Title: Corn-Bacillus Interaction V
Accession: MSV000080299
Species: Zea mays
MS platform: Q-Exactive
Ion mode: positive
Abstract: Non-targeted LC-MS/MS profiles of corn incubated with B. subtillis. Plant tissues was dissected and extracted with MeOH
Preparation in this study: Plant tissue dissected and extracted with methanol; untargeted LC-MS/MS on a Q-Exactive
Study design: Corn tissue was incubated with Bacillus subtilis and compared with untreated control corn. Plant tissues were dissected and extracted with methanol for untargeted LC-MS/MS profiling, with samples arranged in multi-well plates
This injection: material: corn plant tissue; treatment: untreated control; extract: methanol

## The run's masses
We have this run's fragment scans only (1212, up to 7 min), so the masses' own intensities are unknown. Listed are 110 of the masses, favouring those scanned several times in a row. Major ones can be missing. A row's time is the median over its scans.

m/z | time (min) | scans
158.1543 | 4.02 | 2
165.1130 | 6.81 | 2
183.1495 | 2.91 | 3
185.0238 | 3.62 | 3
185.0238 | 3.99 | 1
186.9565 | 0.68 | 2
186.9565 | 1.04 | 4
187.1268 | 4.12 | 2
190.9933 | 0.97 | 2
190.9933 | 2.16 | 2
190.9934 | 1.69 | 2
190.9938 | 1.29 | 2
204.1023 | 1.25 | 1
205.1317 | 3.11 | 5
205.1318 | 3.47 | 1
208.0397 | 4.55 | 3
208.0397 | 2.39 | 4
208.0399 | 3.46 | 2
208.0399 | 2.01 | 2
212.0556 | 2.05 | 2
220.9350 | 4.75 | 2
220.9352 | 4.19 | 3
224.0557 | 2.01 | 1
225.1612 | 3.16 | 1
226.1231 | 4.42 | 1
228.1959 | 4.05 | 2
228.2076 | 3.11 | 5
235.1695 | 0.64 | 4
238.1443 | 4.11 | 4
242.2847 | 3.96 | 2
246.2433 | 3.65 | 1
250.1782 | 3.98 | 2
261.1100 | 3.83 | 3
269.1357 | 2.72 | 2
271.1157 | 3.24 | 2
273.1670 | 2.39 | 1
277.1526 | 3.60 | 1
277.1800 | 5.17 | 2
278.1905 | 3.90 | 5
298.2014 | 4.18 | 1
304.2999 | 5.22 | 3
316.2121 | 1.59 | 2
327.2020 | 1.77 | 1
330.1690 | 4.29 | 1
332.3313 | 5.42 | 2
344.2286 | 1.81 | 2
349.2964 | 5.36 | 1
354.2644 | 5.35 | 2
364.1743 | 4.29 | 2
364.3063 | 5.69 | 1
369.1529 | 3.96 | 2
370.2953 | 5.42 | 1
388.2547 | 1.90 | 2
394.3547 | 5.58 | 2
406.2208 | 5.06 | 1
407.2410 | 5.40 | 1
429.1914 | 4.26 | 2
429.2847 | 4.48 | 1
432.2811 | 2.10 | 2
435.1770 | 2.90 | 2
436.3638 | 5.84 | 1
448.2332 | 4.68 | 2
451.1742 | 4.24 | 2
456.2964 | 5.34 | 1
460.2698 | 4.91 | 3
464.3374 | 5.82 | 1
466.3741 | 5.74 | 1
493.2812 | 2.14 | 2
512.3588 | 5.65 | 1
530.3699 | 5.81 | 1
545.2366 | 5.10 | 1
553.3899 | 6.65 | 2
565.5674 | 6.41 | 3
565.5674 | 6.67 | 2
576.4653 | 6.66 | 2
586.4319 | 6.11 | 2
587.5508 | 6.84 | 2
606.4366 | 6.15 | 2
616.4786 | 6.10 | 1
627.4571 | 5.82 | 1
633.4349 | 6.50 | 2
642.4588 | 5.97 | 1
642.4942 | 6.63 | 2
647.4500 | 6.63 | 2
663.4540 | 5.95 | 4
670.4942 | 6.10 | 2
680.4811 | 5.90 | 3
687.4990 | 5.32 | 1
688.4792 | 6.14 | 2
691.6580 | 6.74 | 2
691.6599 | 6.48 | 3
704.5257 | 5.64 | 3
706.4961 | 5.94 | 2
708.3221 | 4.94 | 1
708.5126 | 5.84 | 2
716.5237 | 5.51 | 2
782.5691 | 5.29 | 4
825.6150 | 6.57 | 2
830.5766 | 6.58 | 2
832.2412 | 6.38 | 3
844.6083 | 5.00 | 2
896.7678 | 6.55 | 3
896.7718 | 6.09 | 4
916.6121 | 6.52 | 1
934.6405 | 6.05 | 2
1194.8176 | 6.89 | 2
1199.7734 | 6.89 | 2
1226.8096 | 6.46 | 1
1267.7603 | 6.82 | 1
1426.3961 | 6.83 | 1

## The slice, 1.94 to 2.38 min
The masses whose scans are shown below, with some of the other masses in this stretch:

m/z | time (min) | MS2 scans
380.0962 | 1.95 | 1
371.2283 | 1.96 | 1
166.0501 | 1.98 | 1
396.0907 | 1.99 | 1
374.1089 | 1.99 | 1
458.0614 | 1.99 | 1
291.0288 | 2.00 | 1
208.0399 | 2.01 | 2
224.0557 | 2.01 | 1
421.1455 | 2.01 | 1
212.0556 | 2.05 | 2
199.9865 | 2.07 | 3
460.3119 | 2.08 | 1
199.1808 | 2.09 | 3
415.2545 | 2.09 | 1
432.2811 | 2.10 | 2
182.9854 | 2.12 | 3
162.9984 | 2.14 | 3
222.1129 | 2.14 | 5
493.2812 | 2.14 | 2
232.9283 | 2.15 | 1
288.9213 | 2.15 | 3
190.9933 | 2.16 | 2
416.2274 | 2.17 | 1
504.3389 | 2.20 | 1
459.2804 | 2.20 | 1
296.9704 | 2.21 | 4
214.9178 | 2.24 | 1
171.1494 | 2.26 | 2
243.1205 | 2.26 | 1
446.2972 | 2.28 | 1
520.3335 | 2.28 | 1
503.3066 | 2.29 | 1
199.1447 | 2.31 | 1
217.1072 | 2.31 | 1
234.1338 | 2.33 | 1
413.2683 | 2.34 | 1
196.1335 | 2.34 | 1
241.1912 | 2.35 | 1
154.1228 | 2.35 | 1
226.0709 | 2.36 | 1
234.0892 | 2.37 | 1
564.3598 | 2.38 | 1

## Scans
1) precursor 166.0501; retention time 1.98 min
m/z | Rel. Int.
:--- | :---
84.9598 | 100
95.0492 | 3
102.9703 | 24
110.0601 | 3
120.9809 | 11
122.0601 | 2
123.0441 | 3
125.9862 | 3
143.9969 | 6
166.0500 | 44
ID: Ion formula C8H8NO3+; adduct and structure open. Possibly formed in the source. Much of the strong signal is not assigned to this ion.

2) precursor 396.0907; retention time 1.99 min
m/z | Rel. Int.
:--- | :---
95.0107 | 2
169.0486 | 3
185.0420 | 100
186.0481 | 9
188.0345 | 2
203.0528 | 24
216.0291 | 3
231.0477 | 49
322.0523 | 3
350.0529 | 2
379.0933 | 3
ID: Likely DIMBOA + O-Hex, COc1ccc2c(c1)OC(OC1OC(CO)C(O)C(O)C1O)C(=O)N2O or a close isomer (C15H19NO10, [M+Na]+).

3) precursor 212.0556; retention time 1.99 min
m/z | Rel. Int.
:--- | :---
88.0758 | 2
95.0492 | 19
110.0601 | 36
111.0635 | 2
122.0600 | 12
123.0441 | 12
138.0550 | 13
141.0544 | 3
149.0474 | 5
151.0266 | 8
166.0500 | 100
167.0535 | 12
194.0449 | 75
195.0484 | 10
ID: Mass differences fit H2O to 194.0449, CH2O2 to 166.0500, C2H2O3 to 138.0550. Likely DIMBOA, COc1ccc2c(c1)OC(O)C(=O)N2O (C9H9NO5, [M+H]+). Likely class: Benzoxazines.
Candidates for C9H9NO5 [M+H]+, with the chance of each: DIMBOA, COc1ccc2c(c1)OC(O)C(=O)N2O: 0.79; other: 0.21

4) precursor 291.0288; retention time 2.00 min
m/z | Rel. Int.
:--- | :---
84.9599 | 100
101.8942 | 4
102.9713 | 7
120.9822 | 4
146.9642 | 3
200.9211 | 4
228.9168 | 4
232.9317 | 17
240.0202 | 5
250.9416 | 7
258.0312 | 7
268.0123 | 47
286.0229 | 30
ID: Probably not a sample metabolite as such: calcium adduct ion, CaC11H11N2O5+.

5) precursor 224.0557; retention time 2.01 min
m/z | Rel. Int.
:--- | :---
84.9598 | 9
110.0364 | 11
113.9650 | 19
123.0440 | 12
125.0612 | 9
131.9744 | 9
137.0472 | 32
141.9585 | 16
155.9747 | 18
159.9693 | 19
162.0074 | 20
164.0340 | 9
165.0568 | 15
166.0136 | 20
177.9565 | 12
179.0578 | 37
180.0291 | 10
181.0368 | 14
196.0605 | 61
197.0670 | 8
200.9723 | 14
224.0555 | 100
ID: Mass differences fit CO to 196.0605, C2H4O2 to 164.0340. Tentative composition C10H10NO5+.

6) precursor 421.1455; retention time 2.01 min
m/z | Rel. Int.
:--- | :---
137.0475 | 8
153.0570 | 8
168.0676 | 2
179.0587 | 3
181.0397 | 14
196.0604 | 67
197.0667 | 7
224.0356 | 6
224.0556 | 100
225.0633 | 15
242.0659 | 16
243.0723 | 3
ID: Likely COc1ccc2c(c1OC)OC(OC1OC(CO)C(O)C(O)C1O)C(=O)N2O or a close isomer (C16H21NO11, [M+NH4]+). Likely class: Organooxygen compounds.

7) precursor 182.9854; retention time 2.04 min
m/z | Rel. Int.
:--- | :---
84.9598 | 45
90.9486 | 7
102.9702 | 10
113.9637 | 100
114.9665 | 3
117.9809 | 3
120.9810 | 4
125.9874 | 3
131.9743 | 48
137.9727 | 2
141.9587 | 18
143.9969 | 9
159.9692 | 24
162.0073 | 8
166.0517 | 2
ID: Likely inorganic or metal-containing ion.

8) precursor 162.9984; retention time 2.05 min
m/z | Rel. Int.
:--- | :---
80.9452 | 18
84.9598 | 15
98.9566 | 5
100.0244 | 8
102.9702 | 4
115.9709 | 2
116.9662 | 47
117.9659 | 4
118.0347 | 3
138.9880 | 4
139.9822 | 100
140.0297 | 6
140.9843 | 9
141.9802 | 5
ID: Likely inorganic or metal-containing ion.

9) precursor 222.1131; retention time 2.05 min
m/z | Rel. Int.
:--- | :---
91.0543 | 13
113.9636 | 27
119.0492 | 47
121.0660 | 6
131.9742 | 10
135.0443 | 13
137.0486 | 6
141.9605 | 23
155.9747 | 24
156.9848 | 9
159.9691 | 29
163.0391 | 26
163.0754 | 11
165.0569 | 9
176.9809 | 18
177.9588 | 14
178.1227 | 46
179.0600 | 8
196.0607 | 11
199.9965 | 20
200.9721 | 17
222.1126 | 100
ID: Mass differences fit CO2 to 178.1227, C3H9N to 163.0391. Tentative composition C12H16NO3+.

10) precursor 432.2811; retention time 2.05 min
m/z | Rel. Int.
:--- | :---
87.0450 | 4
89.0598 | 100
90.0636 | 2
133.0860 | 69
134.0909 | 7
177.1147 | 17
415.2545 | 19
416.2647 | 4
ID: Mass differences fit NH3 to 415.2545. Likely Nonaethylene glycol, OCCOCCOCCOCCOCCOCCOCCOCCOCCO (C18H38O10, [M+NH4]+). Likely class: Organooxygen compounds.
Candidates for C18H38O10 [M+NH4]+, with the chance of each: Nonaethylene glycol, OCCOCCOCCOCCOCCOCCOCCOCCOCCO: 0.88; other: 0.12

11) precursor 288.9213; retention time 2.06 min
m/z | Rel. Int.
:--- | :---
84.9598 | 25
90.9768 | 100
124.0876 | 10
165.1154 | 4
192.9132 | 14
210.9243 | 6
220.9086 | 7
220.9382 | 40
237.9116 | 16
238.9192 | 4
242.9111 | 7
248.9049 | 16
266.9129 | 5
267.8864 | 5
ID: Likely inorganic or metal-containing ion.

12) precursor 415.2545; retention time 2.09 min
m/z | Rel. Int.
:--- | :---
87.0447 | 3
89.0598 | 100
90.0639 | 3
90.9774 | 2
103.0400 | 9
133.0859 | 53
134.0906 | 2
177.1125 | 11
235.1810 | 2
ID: Comes out with scan 10, and together they fit one molecule, C18H38O10, as [M+NH4]+ there and [M+H]+ here. [M+H]+ of C18H38O10. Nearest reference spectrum Nonaethylene glycol, OCCOCCOCCOCCOCCOCCOCCOCCOCCO; the fit is partial, so an isomer is as likely. Class: Organooxygen compounds.

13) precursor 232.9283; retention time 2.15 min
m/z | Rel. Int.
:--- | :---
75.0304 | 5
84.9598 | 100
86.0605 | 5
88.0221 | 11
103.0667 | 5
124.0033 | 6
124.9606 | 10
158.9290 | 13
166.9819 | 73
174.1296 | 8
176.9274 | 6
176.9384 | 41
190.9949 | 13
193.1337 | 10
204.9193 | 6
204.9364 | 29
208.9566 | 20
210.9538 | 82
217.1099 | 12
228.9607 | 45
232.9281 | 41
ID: Likely inorganic or metal-containing ion.

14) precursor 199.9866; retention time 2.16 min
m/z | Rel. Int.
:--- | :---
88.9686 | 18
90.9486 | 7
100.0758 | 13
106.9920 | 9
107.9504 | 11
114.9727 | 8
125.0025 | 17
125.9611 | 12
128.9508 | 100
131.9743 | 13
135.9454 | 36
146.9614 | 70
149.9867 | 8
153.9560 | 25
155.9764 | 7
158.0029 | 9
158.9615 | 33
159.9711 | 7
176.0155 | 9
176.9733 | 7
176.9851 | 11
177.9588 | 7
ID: Likely inorganic or metal-containing ion.

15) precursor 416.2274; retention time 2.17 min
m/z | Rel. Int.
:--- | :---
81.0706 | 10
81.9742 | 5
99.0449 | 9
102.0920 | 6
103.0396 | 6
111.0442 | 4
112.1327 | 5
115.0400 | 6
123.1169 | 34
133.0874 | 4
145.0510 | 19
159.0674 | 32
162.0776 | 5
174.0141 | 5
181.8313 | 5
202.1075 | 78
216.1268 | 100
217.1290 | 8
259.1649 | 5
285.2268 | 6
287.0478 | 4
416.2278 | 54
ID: Ion C20H34NO8+, likely [M+H]+ of C20H33NO8; structure open. This scan alone may not settle the call.
Candidates for C20H33NO8 [M+H]+, with the chance of each: COC(=O)CCC(=O)OCCN1C(C)(C)CC(OC(=O)CCC(=O)O)CC1(C)C (in silico): 0.14; other: 0.86

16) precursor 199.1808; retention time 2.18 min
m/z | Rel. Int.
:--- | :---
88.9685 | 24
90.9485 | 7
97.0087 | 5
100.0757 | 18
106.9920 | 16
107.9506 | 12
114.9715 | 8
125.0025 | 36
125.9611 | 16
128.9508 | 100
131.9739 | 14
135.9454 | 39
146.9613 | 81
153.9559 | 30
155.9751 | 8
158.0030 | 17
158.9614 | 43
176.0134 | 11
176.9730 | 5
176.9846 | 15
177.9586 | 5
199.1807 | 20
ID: Tentative composition C11H23N2O+. The call may need more than this one scan. Much of the strong signal is not assigned to this ion.

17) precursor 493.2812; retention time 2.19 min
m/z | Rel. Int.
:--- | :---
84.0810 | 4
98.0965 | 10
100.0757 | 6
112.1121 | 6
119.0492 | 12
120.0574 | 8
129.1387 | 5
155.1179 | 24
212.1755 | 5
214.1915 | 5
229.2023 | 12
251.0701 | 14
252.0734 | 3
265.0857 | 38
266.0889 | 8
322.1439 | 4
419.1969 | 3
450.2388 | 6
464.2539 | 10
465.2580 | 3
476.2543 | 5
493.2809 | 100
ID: Mass differences fit NH3 to 476.2543. Tentatively O=C1C2c3cc(ccc3OC2c2ccc(O)cc2)C2CC(O)=NCCCN1CCCCNCCCN2 or a related isomer (C28H36N4O4, [M+H]+). Likely class: 2-arylbenzofuran flavonoids.
Candidates for C28H36N4O4 [M+H]+, with the chance of each: O=C1C2c3cc(ccc3OC2c2ccc(O)cc2)C2CC(O)=NCCCN1CCCCNCCCN2: 0.35; O=C1CC2NCCCNCCCCN(CCCN1)C(=O)C=Cc1ccc(O)c(c1)Oc1ccc2cc1: 0.12; O=C1CC2NCCCNCCCCN(CCCN1)C(=O)C1c3c(cccc32)OC1c1ccc(O)cc1: 0.11; O=C1CC2NCCCCNCCCN(CCCN1)C(=O)C1c3cc2ccc3OC1c1ccc(O)cc1: 0.06; other: 0.36

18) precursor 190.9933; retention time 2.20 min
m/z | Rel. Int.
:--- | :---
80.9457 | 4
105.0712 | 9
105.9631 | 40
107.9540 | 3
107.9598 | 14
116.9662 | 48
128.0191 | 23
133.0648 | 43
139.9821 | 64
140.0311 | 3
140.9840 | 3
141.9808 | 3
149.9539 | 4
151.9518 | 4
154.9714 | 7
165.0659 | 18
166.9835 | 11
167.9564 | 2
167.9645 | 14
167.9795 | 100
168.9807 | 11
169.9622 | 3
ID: Likely inorganic or metal-containing ion.

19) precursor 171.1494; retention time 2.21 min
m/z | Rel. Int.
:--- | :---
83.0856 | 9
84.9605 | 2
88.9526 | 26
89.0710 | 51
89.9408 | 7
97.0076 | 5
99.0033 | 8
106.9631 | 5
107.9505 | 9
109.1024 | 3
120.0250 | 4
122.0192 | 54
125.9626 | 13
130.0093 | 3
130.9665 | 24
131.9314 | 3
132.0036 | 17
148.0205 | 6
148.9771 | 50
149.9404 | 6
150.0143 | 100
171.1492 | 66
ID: Tentative composition C9H19N2O+. This ion alone may not settle the call. Much of the strong signal is not assigned to this ion.

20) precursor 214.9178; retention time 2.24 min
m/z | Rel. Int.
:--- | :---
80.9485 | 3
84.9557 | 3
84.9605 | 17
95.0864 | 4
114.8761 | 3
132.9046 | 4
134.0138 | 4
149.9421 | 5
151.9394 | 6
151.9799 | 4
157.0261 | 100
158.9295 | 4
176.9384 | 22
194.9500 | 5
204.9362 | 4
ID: Likely inorganic or metal-containing ion.

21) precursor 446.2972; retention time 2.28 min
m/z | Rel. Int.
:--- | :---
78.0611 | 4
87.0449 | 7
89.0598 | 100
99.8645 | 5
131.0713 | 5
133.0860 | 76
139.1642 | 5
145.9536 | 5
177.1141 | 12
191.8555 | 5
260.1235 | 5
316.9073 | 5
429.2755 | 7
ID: Tentative composition C19H44NO10+. This scan alone may not settle the call.

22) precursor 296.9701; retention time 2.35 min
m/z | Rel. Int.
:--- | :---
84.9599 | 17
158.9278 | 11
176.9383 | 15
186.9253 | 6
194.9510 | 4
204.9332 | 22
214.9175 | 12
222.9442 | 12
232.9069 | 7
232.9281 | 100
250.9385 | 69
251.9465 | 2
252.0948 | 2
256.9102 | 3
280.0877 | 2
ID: Likely inorganic or metal-containing ion.

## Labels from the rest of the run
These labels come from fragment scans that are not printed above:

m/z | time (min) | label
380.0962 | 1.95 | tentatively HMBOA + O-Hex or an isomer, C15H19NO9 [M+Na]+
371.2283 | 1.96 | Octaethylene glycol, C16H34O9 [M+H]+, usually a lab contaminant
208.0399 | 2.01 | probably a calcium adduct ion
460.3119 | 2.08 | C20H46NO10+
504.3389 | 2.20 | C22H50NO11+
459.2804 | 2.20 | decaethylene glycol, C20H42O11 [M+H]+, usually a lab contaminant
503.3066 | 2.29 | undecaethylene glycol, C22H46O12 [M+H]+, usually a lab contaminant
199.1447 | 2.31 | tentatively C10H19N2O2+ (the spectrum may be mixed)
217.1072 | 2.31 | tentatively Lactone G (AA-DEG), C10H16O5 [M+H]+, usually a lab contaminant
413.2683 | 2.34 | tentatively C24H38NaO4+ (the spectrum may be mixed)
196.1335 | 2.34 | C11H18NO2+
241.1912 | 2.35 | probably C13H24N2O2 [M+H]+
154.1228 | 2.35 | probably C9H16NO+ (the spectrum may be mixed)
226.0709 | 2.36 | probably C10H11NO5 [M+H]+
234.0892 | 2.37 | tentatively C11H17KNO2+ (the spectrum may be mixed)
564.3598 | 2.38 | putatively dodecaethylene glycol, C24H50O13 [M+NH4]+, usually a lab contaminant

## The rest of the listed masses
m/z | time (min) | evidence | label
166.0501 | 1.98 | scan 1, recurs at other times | probably C8H8NO3+ (the spectrum may be mixed) (perhaps background, or a peak's tail)
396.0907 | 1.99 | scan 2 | likely DIMBOA + O-Hex or an isomer, C15H19NO10 [M+Na]+
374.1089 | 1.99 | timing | probably [M+H]+ of the molecule that gives 396.0907 (likely DIMBOA + O-Hex or an isomer)
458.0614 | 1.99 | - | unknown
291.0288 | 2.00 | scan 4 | probably a calcium adduct ion
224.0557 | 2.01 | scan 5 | tentatively C10H10NO5+
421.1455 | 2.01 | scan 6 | likely COc1ccc2c(c1OC)OC(OC1OC(CO)C(O)C(O)C1O)C(=O)N2O or an isomer, C16H21NO11 [M+NH4]+
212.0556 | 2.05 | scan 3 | likely DIMBOA, C9H9NO5 [M+H]+
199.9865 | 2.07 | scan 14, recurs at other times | probably an inorganic or metal-containing ion (perhaps background, or a peak's tail)
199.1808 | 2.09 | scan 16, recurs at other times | tentatively C11H23N2O+ (the spectrum may be mixed) (perhaps background, or a peak's tail)
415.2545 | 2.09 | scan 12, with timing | probably [M+H]+ of the molecule that gives 432.2811 (likely Nonaethylene glycol), usually a lab contaminant
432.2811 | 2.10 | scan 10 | likely Nonaethylene glycol, C18H38O10 [M+NH4]+, usually a lab contaminant
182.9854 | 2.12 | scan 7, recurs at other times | probably an inorganic or metal-containing ion (perhaps background, or a peak's tail)
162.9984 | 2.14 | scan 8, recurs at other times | probably an inorganic or metal-containing ion (perhaps background, or a peak's tail)
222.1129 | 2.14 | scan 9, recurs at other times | tentatively C12H16NO3+ (perhaps background, or a peak's tail)
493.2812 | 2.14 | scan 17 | tentatively O=C1C2c3cc(ccc3OC2c2ccc(O)cc2)C2CC(O)=NCCCN1CCCCNCCCN2 or an isomer, C28H36N4O4 [M+H]+
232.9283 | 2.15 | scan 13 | probably an inorganic or metal-containing ion
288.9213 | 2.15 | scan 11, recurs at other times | probably an inorganic or metal-containing ion (perhaps background, or a peak's tail)
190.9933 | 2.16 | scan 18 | probably an inorganic or metal-containing ion
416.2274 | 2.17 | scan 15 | probably C20H33NO8 [M+H]+
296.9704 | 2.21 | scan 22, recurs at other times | probably an inorganic or metal-containing ion (perhaps background, or a peak's tail)
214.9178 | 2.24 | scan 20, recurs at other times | probably an inorganic or metal-containing ion (perhaps background, or a peak's tail)
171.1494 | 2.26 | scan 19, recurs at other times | tentatively C9H19N2O+ (the spectrum may be mixed) (perhaps background, or a peak's tail)
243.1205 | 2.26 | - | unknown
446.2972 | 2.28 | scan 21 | tentatively C19H44NO10+
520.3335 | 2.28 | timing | probably [M+NH4]+ of the molecule that gives 503.3066 (undecaethylene glycol), usually a lab contaminant
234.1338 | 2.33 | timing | probably [M+NH4]+ of the molecule that gives 217.1072 (tentatively Lactone G (AA-DEG)), usually a lab contaminant

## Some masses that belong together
- At 1.99 min, 2 masses probably come from one molecule, likely DIMBOA + O-Hex or an isomer (C15H19NO10): 396.0907 [M+Na]+ and 374.1089 [M+H]+.
- At 2.10 min, 2 masses probably come from one molecule, likely Nonaethylene glycol (C18H38O10), usually a lab contaminant: 432.2811 [M+NH4]+ and 415.2545 [M+H]+.
- At 2.29 min, 2 masses probably come from one molecule, undecaethylene glycol (C22H46O12), usually a lab contaminant: 503.3066 [M+H]+ and 520.3335 [M+NH4]+.
- At 2.31 min, 2 masses probably come from one molecule, tentatively Lactone G (AA-DEG) (C10H16O5), usually a lab contaminant: 217.1072 [M+H]+ and 234.1338 [M+NH4]+.